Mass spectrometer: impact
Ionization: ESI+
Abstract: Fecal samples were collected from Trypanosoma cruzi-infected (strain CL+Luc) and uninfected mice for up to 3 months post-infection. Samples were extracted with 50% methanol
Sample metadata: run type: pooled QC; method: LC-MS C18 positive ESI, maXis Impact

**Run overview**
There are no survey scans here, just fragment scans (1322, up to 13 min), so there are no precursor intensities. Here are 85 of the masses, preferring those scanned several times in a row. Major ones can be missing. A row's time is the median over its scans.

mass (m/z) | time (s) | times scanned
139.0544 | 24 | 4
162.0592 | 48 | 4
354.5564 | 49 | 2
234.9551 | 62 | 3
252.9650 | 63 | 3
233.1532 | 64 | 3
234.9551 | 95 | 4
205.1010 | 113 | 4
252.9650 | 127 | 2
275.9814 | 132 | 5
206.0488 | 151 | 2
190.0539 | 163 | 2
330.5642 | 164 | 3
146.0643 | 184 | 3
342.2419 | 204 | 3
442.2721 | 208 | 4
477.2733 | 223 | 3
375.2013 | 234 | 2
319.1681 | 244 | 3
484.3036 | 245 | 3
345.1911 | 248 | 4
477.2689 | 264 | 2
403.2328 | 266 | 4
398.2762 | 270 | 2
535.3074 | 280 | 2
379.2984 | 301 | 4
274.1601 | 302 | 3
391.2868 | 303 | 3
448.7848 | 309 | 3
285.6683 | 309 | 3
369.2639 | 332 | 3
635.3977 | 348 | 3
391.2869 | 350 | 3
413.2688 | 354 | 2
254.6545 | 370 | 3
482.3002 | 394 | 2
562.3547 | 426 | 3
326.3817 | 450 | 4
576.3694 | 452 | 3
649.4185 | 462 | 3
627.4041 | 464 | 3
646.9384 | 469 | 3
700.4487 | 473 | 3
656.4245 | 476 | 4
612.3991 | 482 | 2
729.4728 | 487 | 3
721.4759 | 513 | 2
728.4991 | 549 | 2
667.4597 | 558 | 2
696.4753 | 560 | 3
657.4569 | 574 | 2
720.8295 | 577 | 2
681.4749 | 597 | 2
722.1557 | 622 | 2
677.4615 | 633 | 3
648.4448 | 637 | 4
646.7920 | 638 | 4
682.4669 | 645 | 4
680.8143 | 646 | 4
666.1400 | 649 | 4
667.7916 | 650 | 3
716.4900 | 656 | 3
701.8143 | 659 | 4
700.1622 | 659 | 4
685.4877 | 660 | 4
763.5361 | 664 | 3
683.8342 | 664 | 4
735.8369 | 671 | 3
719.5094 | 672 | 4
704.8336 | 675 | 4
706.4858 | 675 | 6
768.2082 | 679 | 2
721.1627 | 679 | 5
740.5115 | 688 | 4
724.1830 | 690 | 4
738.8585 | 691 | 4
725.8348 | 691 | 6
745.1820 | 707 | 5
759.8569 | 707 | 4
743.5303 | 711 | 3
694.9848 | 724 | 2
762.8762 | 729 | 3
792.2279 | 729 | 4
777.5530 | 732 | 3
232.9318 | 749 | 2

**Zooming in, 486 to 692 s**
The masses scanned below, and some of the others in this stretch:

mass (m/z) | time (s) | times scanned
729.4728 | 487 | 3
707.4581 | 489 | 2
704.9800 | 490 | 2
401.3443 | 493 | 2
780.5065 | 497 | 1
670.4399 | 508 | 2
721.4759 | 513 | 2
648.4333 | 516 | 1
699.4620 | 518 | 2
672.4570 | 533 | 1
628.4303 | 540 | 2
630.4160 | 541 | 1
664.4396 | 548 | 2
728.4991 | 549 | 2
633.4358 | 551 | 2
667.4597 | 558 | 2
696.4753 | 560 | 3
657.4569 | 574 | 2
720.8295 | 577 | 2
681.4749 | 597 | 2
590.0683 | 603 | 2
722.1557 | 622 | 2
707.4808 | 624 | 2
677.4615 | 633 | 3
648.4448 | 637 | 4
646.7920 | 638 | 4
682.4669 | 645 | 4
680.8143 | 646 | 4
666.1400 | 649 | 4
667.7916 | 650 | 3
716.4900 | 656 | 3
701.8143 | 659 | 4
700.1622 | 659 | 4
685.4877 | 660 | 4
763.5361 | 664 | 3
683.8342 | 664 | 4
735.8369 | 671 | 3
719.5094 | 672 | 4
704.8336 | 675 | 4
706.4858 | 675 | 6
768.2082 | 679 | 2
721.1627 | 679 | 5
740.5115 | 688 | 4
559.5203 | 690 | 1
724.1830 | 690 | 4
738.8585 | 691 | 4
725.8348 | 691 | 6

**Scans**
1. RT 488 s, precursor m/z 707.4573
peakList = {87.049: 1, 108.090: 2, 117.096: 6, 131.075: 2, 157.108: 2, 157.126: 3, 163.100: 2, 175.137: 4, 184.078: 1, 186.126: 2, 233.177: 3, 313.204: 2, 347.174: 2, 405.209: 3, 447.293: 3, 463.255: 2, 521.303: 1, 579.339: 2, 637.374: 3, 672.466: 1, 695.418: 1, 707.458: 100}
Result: Ion formula probably C34H68NaO13+. A better scan would help confirm this.

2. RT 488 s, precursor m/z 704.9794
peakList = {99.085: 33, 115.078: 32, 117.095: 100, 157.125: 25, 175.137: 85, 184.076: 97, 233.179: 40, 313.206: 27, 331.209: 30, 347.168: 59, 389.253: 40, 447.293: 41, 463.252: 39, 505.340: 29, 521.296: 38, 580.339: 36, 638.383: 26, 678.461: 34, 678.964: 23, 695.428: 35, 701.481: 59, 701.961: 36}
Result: Tentative formulas, best first: C18H21BrF2KN4O16+ 1.00. The first would be C18H21BrF2N4O16 as [M+K]+. If C18H21BrF2KN4O16+: fragment formulas: 678.964 C16H19BrF2KN4O16+, 157.125 C9H17O2+.

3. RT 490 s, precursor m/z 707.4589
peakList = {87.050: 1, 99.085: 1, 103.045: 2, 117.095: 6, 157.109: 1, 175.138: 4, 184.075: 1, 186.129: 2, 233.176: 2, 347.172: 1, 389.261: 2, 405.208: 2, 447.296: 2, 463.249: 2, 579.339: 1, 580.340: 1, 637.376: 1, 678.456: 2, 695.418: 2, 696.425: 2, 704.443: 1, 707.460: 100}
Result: Ion formula probably C34H68NaO13+. A better scan would help confirm this.

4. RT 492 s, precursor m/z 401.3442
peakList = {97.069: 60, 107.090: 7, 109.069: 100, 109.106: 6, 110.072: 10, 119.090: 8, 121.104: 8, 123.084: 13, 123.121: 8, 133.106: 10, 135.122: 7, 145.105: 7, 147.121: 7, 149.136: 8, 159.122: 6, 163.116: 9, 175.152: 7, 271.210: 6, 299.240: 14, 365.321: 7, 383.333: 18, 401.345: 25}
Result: C27H45O2+; most likely C27H44O2 as [M+H]+. No structure assigned. Some main peaks are unassigned, so the spectrum may be mixed.

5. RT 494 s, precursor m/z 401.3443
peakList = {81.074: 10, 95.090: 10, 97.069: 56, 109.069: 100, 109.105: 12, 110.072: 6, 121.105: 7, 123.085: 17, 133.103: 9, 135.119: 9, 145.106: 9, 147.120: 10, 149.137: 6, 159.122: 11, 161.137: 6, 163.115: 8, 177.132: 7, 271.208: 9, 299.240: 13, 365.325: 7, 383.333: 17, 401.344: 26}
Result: C27H45O2+; most likely C27H44O2 as [M+H]+. No structure assigned. Some main peaks are unassigned, so the spectrum may be mixed.

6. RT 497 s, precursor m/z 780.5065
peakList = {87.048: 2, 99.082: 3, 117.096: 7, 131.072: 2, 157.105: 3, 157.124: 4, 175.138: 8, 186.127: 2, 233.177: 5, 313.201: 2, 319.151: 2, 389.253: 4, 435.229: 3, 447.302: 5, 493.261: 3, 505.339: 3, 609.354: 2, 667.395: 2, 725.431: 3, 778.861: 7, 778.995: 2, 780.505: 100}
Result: Not annotated.

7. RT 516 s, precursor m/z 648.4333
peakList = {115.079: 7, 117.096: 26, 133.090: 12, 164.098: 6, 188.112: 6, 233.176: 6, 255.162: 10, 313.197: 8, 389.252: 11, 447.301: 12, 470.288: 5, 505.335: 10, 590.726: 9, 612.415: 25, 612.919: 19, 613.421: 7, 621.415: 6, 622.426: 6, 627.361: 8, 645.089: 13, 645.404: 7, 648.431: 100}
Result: Mass differences fit 2 H2O to 612.415.

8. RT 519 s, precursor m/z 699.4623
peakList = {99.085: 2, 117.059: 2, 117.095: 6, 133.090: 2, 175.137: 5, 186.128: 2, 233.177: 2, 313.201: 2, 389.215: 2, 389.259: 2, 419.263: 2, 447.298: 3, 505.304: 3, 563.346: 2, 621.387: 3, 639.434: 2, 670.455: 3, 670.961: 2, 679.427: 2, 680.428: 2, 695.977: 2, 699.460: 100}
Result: No confident match or formula.

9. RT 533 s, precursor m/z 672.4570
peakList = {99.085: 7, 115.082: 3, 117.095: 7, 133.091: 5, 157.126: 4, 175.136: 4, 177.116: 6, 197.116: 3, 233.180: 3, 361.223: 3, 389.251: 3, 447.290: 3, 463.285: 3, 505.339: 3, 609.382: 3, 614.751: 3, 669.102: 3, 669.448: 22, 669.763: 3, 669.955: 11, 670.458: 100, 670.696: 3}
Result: Ion formula probably C32H66NO13+. This spectrum alone may not be enough to confirm it. Some main peaks are unassigned, so the spectrum may be mixed.

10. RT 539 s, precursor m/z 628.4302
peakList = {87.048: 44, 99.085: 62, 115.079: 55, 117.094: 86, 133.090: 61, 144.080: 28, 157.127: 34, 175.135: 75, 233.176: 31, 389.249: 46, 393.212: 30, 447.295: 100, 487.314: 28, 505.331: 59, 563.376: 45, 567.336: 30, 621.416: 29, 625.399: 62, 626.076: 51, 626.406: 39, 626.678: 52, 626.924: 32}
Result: Likely siloxane background ion. A better scan would help confirm this.

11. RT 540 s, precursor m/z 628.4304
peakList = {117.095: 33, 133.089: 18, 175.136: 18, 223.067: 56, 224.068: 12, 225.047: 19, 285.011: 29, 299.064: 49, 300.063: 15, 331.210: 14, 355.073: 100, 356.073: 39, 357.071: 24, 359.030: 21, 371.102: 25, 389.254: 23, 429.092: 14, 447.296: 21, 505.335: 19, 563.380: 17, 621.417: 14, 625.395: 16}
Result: Likely siloxane background ion.

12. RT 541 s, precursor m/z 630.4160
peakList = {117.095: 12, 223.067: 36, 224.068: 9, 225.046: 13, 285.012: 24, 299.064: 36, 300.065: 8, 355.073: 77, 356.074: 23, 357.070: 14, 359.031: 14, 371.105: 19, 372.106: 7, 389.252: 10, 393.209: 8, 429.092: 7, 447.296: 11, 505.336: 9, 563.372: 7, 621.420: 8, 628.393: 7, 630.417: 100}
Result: Likely siloxane background ion.

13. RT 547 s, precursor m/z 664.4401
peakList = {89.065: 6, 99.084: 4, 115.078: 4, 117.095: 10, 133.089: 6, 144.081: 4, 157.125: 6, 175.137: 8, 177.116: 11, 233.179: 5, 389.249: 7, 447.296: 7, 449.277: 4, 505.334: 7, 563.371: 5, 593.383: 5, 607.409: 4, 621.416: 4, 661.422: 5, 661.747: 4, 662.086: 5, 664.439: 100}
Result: Ion formula probably C30H66NO12S+. This spectrum alone may not be enough to confirm it.

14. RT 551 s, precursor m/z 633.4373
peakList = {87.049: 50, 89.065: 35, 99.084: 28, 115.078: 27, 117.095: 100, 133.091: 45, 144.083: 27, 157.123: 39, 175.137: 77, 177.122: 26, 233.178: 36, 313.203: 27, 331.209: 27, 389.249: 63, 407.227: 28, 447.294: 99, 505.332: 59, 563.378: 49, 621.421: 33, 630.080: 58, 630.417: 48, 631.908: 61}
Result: Not annotated.

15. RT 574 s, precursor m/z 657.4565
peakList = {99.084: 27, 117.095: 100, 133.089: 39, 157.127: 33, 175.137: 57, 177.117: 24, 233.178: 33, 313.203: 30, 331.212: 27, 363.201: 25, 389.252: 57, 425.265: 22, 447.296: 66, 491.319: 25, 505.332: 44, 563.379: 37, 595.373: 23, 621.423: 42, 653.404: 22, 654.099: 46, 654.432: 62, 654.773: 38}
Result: Ion formula probably C34H66NaO10+. This spectrum alone may not be enough to confirm it. Some main peaks are unassigned, so the spectrum may be mixed.

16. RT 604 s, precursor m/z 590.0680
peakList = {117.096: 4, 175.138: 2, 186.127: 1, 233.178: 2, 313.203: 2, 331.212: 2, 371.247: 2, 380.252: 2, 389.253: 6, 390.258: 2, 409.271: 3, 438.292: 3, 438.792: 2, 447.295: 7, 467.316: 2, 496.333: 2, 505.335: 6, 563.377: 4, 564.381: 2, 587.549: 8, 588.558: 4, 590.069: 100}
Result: Likely inorganic or metal-containing ion. A better scan would help confirm this.

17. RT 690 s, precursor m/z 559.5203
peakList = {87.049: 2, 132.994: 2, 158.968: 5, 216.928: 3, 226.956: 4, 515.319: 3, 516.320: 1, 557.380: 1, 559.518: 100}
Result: Likely inorganic or metal-containing ion.

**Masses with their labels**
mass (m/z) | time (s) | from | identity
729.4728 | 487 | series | probably a PEG-type polymer or detergent, one of a series with steps of C2H4O
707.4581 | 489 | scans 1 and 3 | tentatively C34H68NaO13+, in a PEG-type series, so probably a contaminant
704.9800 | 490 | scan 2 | unknown
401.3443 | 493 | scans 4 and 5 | probably C27H44O2 [M+H]+ (the spectrum may be mixed)
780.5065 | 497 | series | probably a PEG-type polymer or detergent, one of a series with steps of C2H4O
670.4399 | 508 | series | probably a PEG-type polymer or detergent, one of a series with steps of C2H4O
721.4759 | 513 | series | probably a PEG-type polymer or detergent, one of a series with steps of C2H4O
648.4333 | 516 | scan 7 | unknown
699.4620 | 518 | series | probably a PEG-type polymer or detergent, one of a series with steps of C2H4O
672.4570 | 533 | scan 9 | tentatively C32H66NO13+ (the spectrum may be mixed)
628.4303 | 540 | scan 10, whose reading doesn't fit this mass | unknown
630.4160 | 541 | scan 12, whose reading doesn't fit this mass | unknown
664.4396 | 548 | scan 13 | tentatively C30H66NO12S+
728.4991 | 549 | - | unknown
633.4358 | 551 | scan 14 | unknown
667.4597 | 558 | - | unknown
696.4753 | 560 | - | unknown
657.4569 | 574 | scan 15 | tentatively C34H66NaO10+ (the spectrum may be mixed), in a PEG-type series, so probably a contaminant
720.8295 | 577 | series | probably a PEG-type polymer or detergent, one of a series with steps of C2H4O
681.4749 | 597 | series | probably a PEG-type polymer or detergent, one of a series with steps of C2H4O
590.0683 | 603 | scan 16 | probably an inorganic or metal-containing ion
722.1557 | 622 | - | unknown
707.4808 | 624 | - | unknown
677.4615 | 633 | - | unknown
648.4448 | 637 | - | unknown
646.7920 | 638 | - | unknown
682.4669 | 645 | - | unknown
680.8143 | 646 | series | probably a PEG-type polymer or detergent, one of a series with steps of C2H4O
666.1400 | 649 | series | probably a PEG-type polymer or detergent, one of a series with steps of C2H4O
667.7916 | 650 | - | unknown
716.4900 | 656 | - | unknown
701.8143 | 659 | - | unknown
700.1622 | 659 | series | probably a PEG-type polymer or detergent, one of a series with steps of C2H4O
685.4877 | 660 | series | probably a PEG-type polymer or detergent, one of a series with steps of C2H4O
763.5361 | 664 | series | probably a PEG-type polymer or detergent, one of a series with steps of C2H4O
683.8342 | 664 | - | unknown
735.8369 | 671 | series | probably a PEG-type polymer or detergent, one of a series with steps of C2H4O
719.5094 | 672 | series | probably a PEG-type polymer or detergent, one of a series with steps of C2H4O
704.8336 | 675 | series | probably a PEG-type polymer or detergent, one of a series with steps of C2H4O
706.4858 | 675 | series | probably a PEG-type polymer or detergent, one of a series with steps of C2H4O
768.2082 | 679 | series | probably a PEG-type polymer or detergent, one of a series with steps of C2H4O
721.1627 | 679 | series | probably a PEG-type polymer or detergent, one of a series with steps of C2H4O
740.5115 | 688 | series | probably a PEG-type polymer or detergent, one of a series with steps of C2H4O
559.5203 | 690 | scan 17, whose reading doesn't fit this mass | unknown
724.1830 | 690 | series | probably a PEG-type polymer or detergent, one of a series with steps of C2H4O
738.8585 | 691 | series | probably a PEG-type polymer or detergent, one of a series with steps of C2H4O
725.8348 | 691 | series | probably a PEG-type polymer or detergent, one of a series with steps of C2H4O